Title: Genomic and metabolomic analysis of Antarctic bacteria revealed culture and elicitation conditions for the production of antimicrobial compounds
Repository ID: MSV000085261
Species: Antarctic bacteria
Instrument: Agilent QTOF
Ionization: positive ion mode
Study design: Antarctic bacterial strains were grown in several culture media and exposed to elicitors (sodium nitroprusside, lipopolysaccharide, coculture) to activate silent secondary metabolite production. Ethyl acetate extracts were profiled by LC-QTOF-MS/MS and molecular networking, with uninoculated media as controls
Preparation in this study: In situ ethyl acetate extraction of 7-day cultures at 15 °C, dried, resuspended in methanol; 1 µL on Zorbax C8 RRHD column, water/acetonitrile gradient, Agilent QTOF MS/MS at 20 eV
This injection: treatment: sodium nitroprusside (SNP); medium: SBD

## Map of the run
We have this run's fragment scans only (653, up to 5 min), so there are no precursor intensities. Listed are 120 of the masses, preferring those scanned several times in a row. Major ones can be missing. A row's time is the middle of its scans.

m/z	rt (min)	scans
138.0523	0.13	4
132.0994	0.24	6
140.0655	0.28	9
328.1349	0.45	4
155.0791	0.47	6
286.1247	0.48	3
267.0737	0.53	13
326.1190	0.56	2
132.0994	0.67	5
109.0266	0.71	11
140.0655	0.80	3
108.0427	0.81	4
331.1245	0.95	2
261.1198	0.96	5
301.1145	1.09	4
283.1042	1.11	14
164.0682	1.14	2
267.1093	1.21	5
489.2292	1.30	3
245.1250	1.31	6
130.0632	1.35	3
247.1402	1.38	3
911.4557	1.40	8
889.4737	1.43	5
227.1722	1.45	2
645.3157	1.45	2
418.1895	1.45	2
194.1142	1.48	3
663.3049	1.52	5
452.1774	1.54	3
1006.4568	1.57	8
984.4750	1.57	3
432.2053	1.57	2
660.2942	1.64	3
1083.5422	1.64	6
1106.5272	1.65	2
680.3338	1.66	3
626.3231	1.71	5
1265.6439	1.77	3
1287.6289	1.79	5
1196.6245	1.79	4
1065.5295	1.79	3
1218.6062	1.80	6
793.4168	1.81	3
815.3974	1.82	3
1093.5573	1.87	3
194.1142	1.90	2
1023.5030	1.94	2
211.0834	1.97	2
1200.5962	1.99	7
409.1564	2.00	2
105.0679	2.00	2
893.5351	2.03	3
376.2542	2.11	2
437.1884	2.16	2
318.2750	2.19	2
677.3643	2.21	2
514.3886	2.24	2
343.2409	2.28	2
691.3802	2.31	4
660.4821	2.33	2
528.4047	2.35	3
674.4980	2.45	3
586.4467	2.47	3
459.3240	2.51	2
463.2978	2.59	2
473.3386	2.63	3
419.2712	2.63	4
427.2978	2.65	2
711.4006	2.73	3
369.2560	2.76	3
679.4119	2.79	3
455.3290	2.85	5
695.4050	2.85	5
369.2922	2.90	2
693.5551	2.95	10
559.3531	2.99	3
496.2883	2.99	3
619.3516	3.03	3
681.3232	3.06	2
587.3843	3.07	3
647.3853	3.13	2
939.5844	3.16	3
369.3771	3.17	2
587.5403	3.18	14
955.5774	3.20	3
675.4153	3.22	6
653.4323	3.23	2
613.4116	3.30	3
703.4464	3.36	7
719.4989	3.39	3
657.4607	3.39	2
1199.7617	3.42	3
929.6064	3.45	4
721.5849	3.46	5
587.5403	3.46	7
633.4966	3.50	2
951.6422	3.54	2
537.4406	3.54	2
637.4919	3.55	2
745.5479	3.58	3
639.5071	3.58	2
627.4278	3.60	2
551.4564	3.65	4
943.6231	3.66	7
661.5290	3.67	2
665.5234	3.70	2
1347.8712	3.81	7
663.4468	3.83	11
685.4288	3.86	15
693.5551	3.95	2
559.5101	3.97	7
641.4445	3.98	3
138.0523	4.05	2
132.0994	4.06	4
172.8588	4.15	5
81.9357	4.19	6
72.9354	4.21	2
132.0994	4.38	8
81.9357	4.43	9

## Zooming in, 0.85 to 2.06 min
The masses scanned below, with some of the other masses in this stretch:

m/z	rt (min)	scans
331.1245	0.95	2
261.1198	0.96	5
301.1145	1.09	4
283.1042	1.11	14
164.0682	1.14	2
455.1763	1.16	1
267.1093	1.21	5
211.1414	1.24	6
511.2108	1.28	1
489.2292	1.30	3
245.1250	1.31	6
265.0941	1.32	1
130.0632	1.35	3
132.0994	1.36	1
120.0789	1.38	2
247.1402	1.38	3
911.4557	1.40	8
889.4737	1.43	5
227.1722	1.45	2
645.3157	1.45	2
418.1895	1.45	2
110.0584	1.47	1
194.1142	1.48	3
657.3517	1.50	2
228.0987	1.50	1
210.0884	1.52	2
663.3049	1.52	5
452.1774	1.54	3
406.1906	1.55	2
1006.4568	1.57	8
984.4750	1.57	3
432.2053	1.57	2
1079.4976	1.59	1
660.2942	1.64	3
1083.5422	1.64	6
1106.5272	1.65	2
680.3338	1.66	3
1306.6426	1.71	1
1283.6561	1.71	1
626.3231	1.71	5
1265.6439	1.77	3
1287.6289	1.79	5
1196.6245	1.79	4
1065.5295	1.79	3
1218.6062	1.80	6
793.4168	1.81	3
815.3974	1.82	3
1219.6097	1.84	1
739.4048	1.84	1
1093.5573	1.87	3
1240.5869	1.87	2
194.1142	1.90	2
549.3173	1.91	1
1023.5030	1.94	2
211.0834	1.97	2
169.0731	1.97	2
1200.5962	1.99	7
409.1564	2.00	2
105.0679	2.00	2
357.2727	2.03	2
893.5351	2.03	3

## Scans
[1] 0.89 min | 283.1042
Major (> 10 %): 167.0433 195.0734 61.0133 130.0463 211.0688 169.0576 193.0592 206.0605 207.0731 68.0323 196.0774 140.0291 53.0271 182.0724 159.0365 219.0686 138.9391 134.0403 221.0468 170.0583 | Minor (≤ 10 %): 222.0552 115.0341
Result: Best ion formula, uncertain: C16H15N2O3+. This scan alone may not settle the call. Much of the strong signal is not assigned to this ion.

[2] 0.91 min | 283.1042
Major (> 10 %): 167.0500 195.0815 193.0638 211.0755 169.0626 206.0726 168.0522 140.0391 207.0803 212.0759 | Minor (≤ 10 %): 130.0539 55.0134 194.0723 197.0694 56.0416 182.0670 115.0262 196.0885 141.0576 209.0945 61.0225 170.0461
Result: Best ion formula, uncertain: C16H15N2O3+. This scan alone may not settle the call.
Ranked candidates for C16H14N2O3 [M+H]+:
  (1-methyl-5-nitro-3-phenylindol-2-yl)methanol, Cn1c(CO)c(-c2ccccc2)c2cc([N+](=O)[O-])ccc21: 26%
  something else: 74%
Fragment ions:
  211.0755 = C14H11O2+ (C2H4N2O lost)
  209.0945 = C15H13O+ (CH2N2O2 lost)
  207.0803 = C15H11O+ (CH4N2O2 lost)
  197.0694 = C12H9N2O+ (C4H6O2 lost)
  195.0815 = C14H11O+ (C2H4N2O2 lost)
  193.0638 = C14H9O+ (C2H6N2O2 lost)
  169.0626 = C12H9O+
  167.0500 = C12H7O+

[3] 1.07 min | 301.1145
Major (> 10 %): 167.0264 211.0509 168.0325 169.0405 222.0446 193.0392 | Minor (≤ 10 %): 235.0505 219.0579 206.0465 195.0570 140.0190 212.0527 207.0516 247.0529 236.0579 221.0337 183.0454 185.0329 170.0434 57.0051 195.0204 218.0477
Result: Best ion formula, uncertain: C16H17N2O4+. This scan alone may not settle the call. Much of the strong signal is not assigned to this ion.

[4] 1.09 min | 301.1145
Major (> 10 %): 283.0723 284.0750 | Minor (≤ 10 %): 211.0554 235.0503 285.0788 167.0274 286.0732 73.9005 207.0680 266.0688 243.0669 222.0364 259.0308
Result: Best ion formula, uncertain: C16H17N2O4+. This scan alone may not settle the call. Much of the strong signal is not assigned to this ion.

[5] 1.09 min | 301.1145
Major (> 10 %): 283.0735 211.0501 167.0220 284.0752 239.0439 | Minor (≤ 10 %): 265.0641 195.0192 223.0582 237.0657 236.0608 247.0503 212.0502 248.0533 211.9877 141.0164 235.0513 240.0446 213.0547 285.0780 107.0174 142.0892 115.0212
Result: Likely metal adduct ion.

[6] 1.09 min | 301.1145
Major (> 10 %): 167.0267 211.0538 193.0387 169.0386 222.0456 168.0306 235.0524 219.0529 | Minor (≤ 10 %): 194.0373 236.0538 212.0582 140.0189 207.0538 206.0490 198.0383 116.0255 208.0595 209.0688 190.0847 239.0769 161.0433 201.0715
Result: Best ion formula, uncertain: C16H17N2O4+. This scan alone may not settle the call. Much of the strong signal is not assigned to this ion.

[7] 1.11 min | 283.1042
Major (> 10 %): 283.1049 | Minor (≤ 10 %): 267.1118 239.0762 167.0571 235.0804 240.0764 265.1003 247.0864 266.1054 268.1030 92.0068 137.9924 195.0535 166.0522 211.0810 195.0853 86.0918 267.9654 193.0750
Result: The ion is C16H15N2O3+. This scan alone may not settle the call.

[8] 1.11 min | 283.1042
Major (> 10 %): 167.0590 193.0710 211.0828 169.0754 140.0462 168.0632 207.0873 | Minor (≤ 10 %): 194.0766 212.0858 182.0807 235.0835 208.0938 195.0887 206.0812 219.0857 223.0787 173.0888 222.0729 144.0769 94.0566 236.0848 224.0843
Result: C16H15N2O3+; most likely C16H14N2O3 as [M+H]+. No structure assigned. Likely class: Harmala alkaloids. This scan alone may not settle the call.
Fragment ions:
  235.0835 = C15H11N2O+ (CH4O2 lost)
  206.0812 = C11H12NO3+ (C5H3N lost)
  169.0754 = C11H9N2+
  167.0590 = C11H7N2+

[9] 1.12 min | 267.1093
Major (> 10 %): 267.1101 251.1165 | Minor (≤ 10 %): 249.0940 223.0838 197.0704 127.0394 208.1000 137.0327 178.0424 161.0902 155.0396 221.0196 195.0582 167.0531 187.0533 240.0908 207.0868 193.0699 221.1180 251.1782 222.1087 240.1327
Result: Best ion formula, uncertain: C16H15N2O2+. This scan alone may not settle the call.

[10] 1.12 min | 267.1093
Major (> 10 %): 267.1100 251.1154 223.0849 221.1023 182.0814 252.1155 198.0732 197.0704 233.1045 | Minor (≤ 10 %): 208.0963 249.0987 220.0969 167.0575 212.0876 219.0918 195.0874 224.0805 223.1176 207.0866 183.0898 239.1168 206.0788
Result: Best ion formula, uncertain: C16H15N2O2+. This scan alone may not settle the call.

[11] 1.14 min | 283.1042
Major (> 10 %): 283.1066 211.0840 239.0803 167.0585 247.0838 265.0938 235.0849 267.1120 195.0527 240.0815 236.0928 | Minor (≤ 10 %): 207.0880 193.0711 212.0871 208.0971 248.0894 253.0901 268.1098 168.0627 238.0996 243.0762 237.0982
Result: C16H15N2O3+; most likely C16H14N2O3 as [M+H]+. No structure assigned.
Fragment ions:
  283.1066 = C16H15N2O3+ precursor
  265.0938 = C16H13N2O2+ (H2O lost)
  247.0838 = C16H11N2O+ (2 H2O lost)
  243.0762 = C13H11N2O3+ (C3H4 lost)
  239.0803 = C14H11N2O2+ (C2H4O lost)
  235.0849 = C15H11N2O+ (CH4O2 lost)
  211.0840 = C13H11N2O+ (C3H4O2 lost)
  195.0527 = C12H7N2O+ (C4H8O2 lost)
  167.0585 = C11H7N2+

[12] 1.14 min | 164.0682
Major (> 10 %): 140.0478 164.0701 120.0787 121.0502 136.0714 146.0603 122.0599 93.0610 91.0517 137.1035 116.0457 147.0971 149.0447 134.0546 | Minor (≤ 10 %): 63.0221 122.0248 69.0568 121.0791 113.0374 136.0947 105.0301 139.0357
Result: Best ion formula, uncertain: C9H10NO2+. This scan alone may not settle the call. Much of the strong signal is not assigned to this ion.

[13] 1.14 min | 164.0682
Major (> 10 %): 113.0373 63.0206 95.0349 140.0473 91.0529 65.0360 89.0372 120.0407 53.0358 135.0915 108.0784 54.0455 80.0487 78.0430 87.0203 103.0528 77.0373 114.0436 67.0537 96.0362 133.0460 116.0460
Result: The ion is C9H10NO2+. This scan alone may not settle the call. Much of the strong signal is not assigned to this ion.

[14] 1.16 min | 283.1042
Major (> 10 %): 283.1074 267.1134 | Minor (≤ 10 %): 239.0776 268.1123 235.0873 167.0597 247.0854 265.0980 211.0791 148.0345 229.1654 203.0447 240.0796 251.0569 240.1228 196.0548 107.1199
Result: The ion is C16H15N2O3+. This scan alone may not settle the call.

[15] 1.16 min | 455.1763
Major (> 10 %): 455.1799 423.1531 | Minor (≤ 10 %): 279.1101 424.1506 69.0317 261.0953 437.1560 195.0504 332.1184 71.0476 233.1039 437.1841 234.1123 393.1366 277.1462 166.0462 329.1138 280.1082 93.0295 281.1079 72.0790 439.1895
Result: Neutral losses: CH4O to 423.1531. Fragments with one fitting formula: 72.0790 C4H10N+.

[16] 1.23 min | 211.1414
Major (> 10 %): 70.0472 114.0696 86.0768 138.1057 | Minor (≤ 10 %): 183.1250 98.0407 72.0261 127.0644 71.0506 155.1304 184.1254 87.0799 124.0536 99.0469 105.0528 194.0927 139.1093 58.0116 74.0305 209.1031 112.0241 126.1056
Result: The ion is C11H19N2O2+. This scan alone may not settle the call. Much of the strong signal is not assigned to this ion.

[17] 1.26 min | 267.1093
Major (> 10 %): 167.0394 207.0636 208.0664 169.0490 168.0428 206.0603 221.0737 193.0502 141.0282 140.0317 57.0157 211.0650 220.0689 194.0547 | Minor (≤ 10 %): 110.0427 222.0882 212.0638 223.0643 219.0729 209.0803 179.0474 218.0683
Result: Best ion formula, uncertain: C16H15N2O2+. This scan alone may not settle the call. Much of the strong signal is not assigned to this ion.

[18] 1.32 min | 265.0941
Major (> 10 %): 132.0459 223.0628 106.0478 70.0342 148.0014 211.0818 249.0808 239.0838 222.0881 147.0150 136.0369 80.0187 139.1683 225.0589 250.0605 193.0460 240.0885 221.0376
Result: Best ion formula, uncertain: C16H13N2O2+. This scan alone may not settle the call.

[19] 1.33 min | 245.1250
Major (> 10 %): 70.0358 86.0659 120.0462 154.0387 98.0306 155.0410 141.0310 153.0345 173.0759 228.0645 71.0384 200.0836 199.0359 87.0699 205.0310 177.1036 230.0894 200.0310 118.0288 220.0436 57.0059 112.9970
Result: Best ion formula, uncertain: C14H17N2O2+. This scan alone may not settle the call. Much of the strong signal is not assigned to this ion.

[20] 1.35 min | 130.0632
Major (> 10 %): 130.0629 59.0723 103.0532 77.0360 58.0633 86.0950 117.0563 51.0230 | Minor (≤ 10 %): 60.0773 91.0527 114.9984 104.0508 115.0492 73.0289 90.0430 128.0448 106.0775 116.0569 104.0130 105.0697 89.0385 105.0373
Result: Neutral losses: HCN to 103.0532. Fragments with one fitting formula: 73.0289 C3H5O2+, 51.0230 C4H3+.

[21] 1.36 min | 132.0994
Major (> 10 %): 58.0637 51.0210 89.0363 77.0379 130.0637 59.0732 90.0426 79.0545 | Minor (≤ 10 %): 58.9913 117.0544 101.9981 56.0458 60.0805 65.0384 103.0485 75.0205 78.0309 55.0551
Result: Fragments with one fitting formula: 58.0637 C3H8N+.

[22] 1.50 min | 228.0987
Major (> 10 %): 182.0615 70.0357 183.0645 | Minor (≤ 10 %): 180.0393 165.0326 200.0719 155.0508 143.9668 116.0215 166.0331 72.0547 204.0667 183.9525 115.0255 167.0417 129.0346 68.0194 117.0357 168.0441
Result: Best ion formula, uncertain: C14H14NO2+. This scan alone may not settle the call.

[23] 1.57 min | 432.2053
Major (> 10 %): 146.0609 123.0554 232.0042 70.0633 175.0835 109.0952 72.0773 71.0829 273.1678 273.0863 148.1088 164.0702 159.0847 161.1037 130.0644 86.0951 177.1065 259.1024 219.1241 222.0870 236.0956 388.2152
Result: Neutral losses: CO2 to 388.2152. Fragments with one fitting formula: 86.0951 C5H12N+, 70.0633 C4H8N+. Commonly read as 86.0951 (leucine or isoleucine immonium), 70.0633 (proline immonium), though other structures fit.

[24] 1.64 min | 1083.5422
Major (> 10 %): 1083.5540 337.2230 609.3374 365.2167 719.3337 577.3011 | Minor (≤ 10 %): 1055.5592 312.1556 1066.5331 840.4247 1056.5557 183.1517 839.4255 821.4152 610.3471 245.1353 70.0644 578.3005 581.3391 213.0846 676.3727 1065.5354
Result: Neutral losses: H2O to 1065.5354. Fragments with one fitting formula: 70.0644 C4H8N+. Commonly read as 70.0644 (proline immonium), though other structures fit.

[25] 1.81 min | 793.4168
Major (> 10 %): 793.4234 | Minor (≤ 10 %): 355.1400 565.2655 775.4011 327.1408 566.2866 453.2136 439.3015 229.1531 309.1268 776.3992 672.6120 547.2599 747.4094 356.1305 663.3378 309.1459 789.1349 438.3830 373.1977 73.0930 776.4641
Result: Neutral losses: H2O to 775.4011, CH2O2 to 747.4094.

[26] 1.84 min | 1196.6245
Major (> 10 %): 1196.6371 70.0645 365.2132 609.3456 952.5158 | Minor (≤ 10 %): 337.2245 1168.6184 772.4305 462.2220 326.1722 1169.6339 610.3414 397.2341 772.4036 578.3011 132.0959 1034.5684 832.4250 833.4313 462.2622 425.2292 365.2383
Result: Neutral losses: C6H10O5 to 1034.5684. Fragments with one fitting formula: 70.0645 C4H8N+. Commonly read as 70.0645 (proline immonium), though other structures fit.

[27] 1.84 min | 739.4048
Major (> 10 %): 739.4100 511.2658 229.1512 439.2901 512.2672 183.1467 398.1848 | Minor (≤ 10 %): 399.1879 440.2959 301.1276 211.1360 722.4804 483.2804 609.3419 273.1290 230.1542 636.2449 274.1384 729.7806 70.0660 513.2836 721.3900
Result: Best ion formula, uncertain: C37H55N8O8+. This scan alone may not settle the call.
Fragment ions:
  739.4100 = C37H55N8O8+ precursor
  70.0660 = C4H8N+

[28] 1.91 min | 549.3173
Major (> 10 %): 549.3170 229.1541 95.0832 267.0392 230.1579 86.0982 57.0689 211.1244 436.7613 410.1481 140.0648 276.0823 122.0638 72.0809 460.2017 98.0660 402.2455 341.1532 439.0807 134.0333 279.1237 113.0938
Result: Fragments with one fitting formula: 72.0809 C4H10N+, 57.0689 C4H9+.

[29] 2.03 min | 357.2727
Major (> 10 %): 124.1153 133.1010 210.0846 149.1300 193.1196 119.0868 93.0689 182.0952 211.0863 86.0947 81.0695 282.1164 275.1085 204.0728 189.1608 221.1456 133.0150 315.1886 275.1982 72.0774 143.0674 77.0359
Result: Fragments with one fitting formula: 133.1010 C10H13+, 86.0947 C5H12N+. Commonly read as 86.0947 (leucine or isoleucine immonium), though other structures fit.

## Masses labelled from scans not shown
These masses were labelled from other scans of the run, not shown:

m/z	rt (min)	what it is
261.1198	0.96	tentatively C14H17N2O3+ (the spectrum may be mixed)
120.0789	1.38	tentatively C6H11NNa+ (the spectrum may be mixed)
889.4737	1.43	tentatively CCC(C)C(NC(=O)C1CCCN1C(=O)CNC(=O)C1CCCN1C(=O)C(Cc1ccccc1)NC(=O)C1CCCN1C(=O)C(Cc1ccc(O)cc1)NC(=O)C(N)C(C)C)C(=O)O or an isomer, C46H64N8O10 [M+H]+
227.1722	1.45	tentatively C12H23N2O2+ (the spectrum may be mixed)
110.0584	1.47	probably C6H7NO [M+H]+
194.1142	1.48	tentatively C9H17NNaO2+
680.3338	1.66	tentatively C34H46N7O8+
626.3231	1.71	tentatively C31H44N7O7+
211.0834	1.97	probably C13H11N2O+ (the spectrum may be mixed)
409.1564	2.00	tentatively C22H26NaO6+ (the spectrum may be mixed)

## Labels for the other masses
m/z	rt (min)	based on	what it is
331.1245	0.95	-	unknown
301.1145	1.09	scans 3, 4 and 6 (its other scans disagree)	tentatively C16H17N2O4+ (the spectrum may be mixed)
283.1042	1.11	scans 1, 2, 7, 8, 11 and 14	probably C16H14N2O3 [M+H]+
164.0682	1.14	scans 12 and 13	tentatively C9H10NO2+ (the spectrum may be mixed)
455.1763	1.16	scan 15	unknown
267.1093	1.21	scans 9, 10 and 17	tentatively C16H15N2O2+
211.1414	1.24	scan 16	probably C11H19N2O2+ (the spectrum may be mixed)
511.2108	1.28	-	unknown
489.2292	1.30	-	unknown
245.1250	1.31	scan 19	tentatively C14H17N2O2+ (the spectrum may be mixed)
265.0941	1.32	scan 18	tentatively C16H13N2O2+
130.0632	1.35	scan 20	unknown
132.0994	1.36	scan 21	unknown
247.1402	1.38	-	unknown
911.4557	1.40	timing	probably [M+Na]+ of the molecule that gives 889.4737 (C46H64N8O10)
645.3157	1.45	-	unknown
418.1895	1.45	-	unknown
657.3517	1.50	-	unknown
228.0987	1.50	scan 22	tentatively C14H14NO2+
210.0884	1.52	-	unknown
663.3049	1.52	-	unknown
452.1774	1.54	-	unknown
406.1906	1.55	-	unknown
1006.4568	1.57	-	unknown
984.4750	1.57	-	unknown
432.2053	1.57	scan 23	unknown
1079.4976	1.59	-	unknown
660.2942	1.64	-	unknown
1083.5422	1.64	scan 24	unknown
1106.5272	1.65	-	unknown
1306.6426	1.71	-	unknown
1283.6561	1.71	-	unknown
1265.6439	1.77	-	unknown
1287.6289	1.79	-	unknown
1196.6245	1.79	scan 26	unknown
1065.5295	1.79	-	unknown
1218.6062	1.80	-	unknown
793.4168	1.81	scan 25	unknown
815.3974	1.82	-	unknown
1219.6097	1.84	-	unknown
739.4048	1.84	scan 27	tentatively C37H55N8O8+
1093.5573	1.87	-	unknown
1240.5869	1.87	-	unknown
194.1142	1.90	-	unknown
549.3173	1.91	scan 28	unknown
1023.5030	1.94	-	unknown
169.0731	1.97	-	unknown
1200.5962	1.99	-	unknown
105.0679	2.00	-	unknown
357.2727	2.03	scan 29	unknown
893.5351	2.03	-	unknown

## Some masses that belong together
- At 1.43 min, 2 masses probably come from one molecule, tentatively CCC(C)C(NC(=O)C1CCCN1C(=O)CNC(=O)C1CCCN1C(=O)C(Cc1ccccc1)NC(=O)C1CCCN1C(=O)C(Cc1ccc(O)cc1)NC(=O)C(N)C(C)C)C(=O)O or an isomer (C46H64N8O10): 889.4737 [M+H]+ and 911.4557 [M+Na]+.